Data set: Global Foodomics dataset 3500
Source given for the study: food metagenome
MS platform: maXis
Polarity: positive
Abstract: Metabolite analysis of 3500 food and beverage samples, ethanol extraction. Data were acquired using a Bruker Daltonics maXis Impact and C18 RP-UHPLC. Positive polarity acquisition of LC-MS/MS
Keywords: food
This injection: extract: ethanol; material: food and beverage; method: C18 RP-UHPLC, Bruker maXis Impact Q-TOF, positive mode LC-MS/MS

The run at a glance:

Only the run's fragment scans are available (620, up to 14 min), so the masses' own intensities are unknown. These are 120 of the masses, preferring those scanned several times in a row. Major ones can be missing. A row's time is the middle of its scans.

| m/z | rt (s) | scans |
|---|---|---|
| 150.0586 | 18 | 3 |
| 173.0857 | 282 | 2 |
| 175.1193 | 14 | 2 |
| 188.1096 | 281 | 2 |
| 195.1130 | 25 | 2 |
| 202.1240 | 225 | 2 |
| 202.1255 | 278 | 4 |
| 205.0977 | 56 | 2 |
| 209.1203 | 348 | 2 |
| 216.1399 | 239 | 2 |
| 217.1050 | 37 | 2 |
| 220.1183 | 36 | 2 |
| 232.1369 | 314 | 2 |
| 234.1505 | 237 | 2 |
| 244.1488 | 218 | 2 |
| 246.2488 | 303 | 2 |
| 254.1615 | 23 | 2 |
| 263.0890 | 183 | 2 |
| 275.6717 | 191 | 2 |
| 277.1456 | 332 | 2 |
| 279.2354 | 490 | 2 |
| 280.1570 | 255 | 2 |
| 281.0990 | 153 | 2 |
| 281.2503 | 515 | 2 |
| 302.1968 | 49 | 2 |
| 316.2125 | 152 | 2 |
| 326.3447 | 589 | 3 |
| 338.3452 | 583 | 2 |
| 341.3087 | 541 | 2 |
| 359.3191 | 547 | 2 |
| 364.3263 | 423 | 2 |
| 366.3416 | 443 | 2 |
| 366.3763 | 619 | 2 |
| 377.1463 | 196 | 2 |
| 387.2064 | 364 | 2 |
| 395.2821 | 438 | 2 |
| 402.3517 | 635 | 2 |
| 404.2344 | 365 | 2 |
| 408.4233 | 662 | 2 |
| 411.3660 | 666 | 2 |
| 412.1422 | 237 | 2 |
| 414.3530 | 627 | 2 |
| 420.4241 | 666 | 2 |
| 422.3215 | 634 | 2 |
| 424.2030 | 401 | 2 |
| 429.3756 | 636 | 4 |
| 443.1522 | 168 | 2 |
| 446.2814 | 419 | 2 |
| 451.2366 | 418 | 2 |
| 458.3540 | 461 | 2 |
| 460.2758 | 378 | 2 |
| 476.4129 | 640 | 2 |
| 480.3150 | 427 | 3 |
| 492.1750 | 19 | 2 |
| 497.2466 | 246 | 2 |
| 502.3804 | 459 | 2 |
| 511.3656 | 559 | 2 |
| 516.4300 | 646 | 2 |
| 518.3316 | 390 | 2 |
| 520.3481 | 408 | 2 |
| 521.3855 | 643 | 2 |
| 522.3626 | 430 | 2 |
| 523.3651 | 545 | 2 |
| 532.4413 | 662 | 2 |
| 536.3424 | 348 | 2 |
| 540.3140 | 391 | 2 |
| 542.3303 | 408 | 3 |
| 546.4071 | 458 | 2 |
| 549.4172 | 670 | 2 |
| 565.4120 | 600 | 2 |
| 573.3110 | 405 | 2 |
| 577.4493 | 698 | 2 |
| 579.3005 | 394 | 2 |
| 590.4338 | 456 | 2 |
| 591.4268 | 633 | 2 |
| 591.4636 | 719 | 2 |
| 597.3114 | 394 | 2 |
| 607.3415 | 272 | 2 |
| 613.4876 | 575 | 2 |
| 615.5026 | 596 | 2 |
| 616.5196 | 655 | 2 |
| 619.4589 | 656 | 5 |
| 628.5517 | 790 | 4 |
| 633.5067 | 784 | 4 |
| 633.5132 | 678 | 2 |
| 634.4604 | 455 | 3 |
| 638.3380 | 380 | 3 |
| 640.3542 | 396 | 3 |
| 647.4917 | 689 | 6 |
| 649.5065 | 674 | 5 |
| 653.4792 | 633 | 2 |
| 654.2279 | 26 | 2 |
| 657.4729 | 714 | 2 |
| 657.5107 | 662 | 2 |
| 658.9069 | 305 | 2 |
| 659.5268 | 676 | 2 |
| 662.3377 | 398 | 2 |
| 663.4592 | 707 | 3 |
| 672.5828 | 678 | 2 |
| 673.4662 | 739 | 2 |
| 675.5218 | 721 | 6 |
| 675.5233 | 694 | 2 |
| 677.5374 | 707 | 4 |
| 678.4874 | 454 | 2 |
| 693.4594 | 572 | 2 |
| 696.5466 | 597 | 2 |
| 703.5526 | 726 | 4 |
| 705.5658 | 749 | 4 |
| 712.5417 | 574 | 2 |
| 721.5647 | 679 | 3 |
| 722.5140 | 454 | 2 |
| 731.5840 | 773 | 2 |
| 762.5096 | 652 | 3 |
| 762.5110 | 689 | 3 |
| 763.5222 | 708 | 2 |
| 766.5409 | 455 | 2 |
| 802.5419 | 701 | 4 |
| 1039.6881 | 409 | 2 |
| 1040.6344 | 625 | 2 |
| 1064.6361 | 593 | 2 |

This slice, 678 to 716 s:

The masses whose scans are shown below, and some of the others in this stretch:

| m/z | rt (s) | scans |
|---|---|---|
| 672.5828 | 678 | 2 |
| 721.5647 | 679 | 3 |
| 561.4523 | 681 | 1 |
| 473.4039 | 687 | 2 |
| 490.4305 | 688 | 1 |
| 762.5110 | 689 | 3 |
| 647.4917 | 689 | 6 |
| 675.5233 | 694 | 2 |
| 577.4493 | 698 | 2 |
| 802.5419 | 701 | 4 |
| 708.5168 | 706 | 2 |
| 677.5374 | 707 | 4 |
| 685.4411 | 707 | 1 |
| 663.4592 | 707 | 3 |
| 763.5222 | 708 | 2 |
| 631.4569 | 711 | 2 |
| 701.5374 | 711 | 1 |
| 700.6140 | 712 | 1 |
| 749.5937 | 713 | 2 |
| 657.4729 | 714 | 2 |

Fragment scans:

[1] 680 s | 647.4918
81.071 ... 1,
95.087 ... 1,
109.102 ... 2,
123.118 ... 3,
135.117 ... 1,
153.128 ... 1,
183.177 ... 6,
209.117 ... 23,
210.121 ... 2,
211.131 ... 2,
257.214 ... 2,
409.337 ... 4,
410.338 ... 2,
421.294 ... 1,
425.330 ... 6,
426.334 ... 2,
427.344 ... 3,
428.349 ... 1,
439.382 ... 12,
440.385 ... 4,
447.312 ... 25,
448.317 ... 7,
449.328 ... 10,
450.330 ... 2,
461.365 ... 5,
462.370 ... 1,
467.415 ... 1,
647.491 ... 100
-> Ion formula probably C37H68NaO7+.

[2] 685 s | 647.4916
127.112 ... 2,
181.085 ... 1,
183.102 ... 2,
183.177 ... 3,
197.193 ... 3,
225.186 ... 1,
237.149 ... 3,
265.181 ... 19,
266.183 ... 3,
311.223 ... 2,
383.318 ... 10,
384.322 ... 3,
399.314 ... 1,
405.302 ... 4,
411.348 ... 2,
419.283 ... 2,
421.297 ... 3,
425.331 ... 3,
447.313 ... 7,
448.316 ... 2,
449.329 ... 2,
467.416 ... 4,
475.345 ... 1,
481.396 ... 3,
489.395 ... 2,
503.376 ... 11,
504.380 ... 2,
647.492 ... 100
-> Ion formula probably C37H68NaO7+.

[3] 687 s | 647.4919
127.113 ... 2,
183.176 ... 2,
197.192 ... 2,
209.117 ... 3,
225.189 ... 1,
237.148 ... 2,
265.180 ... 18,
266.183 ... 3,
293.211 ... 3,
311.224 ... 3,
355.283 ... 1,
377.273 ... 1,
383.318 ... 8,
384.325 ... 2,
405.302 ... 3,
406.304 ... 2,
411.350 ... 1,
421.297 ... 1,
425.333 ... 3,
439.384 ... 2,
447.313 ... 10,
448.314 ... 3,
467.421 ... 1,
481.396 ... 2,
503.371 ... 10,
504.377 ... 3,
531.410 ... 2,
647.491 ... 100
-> Ion formula probably C37H68NaO7+.

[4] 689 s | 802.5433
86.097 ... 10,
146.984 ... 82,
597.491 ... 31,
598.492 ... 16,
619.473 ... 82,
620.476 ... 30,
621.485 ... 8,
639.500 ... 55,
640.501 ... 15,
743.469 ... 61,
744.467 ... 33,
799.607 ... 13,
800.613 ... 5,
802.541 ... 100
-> Lipid PC 36:5 (C44H78NO8P, [M+Na]+); chains and positions are not fixed. Confidence 0.95.

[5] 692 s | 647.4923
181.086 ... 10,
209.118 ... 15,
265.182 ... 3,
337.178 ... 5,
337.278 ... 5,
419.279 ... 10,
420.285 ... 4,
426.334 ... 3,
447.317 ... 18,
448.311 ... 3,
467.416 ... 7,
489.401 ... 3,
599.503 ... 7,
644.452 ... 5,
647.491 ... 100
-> Ion formula probably C37H68NaO7+. A better scan would help confirm this. Confidence 0.69.

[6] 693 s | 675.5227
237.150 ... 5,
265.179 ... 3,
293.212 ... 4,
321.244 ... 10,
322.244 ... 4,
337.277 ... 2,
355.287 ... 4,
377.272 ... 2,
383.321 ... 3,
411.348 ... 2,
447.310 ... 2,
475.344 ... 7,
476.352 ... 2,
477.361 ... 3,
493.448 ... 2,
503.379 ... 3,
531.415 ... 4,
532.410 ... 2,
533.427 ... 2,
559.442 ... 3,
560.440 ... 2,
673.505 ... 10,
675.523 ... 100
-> Ion formula probably C39H72NaO7+.

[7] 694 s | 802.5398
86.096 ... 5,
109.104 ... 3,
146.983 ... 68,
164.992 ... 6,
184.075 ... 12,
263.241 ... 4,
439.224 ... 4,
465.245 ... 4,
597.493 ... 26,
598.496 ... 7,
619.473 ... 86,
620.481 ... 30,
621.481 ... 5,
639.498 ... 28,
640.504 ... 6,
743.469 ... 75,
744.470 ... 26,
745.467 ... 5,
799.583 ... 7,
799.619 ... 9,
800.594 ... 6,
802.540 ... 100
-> Fragments: 743.469 C41H69NaO8P+, 164.992 C2H7NaO5P+, 86.096 C5H12N+. Lipid PC 36:5 (C44H78NO8P, [M+Na]+); chains and positions are not fixed. Confidence 0.96.

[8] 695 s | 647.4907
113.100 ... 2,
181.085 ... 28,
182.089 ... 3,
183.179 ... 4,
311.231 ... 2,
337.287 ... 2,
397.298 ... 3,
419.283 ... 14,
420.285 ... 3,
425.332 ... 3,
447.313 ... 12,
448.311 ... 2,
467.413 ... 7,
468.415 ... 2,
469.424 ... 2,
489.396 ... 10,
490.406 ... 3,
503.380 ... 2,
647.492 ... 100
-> Ion formula probably C37H68NaO7+.

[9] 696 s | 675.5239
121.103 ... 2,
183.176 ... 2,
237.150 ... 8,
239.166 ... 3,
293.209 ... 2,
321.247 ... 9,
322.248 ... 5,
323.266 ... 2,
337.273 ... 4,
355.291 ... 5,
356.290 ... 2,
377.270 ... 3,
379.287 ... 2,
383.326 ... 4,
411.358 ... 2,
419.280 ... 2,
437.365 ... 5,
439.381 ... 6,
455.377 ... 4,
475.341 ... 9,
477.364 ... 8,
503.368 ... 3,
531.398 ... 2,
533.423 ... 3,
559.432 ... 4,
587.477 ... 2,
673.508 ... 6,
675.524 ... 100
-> Ion formula probably C39H72NaO7+.

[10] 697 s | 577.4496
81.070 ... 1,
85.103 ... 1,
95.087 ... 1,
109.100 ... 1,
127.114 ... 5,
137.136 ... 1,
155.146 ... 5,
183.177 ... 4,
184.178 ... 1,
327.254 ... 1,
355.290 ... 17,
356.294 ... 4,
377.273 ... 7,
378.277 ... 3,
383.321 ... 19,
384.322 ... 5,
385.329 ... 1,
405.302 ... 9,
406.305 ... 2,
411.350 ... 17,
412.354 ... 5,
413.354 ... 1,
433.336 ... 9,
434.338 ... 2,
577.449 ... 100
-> Ion formula probably C33H62NaO6+.

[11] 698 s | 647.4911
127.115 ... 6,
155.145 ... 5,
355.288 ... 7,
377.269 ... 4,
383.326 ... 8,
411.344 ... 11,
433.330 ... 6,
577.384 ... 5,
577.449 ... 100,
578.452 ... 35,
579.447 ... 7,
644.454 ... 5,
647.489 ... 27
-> Tentative formulas, best first: C39H67O7+, score 0.51. The first would be C39H66O7 as [M+H]+. If C39H67O7+: assigned ions: 577.449 C35H61O6+, 411.344 C25H47O4+. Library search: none.

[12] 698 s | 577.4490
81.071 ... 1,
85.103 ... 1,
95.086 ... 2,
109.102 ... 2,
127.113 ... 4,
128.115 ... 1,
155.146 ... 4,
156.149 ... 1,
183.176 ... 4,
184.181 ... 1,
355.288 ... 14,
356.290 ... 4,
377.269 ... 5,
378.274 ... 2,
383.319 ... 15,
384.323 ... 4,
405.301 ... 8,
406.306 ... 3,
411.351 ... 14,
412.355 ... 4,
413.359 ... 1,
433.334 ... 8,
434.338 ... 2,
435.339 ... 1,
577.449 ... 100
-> Ion formula probably C33H62NaO6+.

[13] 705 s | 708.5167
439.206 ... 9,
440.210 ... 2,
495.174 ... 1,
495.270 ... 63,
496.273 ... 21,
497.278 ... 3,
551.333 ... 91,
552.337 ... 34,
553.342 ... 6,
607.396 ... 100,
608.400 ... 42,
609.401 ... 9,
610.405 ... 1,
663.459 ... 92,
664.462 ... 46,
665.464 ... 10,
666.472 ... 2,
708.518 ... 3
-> Neutral losses: C2H7N to 663.459. Tentative formulas, best first: C37H75NO9P+, score 0.16. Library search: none.

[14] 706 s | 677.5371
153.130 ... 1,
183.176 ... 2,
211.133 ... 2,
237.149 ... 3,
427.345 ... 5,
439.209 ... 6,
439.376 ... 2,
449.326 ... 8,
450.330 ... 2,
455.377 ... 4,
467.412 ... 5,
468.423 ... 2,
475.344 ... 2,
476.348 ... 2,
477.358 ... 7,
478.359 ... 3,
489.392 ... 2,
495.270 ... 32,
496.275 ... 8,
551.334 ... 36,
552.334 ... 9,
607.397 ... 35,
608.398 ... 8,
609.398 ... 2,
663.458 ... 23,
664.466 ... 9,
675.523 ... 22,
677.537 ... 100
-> Peaks explained: 489.392 C29H54NaO4+, 477.358 C27H50NaO5+, 449.326 C25H46NaO5+. Ion formula probably C39H74NaO7+.

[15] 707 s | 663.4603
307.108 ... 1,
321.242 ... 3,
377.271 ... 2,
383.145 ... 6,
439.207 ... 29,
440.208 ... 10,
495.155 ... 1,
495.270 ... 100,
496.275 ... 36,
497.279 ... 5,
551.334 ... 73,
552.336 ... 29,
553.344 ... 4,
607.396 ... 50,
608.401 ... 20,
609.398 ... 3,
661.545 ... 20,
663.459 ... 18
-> Neutral losses: C4H8 to 607.396. Peaks explained: 551.334 C34H48O4P+, 495.270 C30H40O4P+. Likely Tris(2,4-di-tert-butylphenyl)phosphate, CC(C)(C)c1ccc(OP(=O)(Oc2ccc(C(C)(C)C)cc2C(C)(C)C)Oc2ccc(C(C)(C)C)cc2C(C)(C)C)c(C(C)(C)C)c1 (C42H63O4P, [M+H]+). Confidence 0.84. Class: Organic phosphoric acids and derivatives.
Chance of each structure for C42H63O4P [M+H]+:
- Tris(2,4-di-tert-butylphenyl)phosphate, CC(C)(C)c1ccc(OP(=O)(Oc2ccc(C(C)(C)C)cc2C(C)(C)C)Oc2ccc(C(C)(C)C)cc2C(C)(C)C)c(C(C)(C)C)c1, p=0.84
- other, p=0.16

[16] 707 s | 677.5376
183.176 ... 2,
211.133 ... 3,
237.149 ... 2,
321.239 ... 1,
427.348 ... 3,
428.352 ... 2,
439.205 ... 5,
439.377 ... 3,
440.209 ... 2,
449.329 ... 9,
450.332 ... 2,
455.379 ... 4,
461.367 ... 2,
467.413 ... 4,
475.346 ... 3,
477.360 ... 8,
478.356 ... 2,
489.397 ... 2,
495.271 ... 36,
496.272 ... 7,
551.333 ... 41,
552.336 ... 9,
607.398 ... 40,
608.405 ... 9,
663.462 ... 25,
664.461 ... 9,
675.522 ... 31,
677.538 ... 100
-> Ion formula probably C39H74NaO7+.

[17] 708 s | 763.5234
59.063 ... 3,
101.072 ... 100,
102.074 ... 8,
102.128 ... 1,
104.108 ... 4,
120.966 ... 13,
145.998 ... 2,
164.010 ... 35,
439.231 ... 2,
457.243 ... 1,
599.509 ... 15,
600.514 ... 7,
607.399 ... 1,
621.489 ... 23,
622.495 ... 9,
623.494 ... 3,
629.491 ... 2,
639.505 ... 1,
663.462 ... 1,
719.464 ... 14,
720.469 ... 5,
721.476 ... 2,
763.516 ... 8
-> Ion formula probably C42H77NaO8P+. Another ion of the same compound would help confirm this.

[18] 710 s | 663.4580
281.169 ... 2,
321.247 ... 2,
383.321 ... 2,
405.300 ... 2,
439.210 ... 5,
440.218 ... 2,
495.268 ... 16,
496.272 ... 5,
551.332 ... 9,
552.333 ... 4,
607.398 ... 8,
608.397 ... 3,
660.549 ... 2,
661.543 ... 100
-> Assigned product ions: 607.398 C38H56O4P+, 551.332 C34H48O4P+, 495.268 C30H40O4P+, 439.210 C26H32O4P+. Composition C42H64O4P+; not identified further. Much of the strong signal is not assigned to this ion.

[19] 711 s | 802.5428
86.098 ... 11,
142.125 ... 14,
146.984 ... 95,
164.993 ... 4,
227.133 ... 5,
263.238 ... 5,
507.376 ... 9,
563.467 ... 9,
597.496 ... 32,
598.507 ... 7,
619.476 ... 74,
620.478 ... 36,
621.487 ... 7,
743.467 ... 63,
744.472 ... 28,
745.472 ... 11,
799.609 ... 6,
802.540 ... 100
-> Lipid PC 36:5 (C44H78NO8P, [M+Na]+); chains and positions are not fixed. Confidence 0.96.

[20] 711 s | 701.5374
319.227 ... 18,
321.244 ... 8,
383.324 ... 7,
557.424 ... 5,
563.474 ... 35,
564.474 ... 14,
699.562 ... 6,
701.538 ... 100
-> Ion formula probably C41H74NaO7+.

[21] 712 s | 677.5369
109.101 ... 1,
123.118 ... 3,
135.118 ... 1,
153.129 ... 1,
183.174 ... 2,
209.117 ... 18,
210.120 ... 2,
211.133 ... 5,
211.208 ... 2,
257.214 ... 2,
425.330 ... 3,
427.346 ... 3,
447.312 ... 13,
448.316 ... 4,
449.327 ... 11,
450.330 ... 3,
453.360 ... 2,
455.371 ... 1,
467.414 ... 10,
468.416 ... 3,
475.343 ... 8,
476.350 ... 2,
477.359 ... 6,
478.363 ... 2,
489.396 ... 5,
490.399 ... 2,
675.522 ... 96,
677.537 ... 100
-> Ion formula probably C39H74NaO7+. A better scan would help confirm this.

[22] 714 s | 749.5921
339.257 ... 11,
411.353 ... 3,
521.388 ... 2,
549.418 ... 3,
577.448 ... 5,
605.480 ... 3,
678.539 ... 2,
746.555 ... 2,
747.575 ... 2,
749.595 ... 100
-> Tentative formulas, best first: C45H81O8+, score 0.38. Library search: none.

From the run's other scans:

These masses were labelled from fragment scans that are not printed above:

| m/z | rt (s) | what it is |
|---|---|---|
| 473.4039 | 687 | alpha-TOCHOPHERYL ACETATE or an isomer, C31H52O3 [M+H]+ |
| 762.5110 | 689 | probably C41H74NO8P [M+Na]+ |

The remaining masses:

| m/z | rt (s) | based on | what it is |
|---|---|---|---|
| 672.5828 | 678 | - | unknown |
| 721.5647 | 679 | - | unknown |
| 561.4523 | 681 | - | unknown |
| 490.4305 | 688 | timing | probably [M+NH4]+ of the molecule that gives 473.4039 (alpha-TOCHOPHERYL ACETATE or an isomer) |
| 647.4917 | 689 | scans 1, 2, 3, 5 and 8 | tentatively C37H68NaO7+ |
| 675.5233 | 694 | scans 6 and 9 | tentatively C39H72NaO7+ |
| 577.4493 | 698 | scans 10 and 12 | tentatively C33H62NaO6+ |
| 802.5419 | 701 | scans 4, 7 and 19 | PC 36:5, C44H78NO8P [M+Na]+ |
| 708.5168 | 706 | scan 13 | unknown |
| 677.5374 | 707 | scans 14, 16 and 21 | tentatively C39H74NaO7+ |
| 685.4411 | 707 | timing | probably [M+Na]+ of the molecule that gives 663.4592 (likely Tris(2,4-di-tert-butylphenyl)phosphate), usually a lab contaminant |
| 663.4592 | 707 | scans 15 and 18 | likely Tris(2,4-di-tert-butylphenyl)phosphate, C42H63O4P [M+H]+, usually a lab contaminant |
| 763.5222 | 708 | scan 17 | tentatively C42H77NaO8P+ |
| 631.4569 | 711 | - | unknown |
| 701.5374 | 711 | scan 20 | tentatively C41H74NaO7+ |
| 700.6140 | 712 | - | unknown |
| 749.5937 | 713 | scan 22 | unknown |
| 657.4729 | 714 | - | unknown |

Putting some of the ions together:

- At 687 s, 2 masses probably come from one molecule, alpha-TOCHOPHERYL ACETATE or an isomer (C31H52O3): 473.4039 [M+H]+ and 490.4305 [M+NH4]+.
- At 707 s, 2 masses probably come from one molecule, likely Tris(2,4-di-tert-butylphenyl)phosphate (C42H63O4P), usually a lab contaminant: 663.4592 [M+H]+ and 685.4411 [M+Na]+.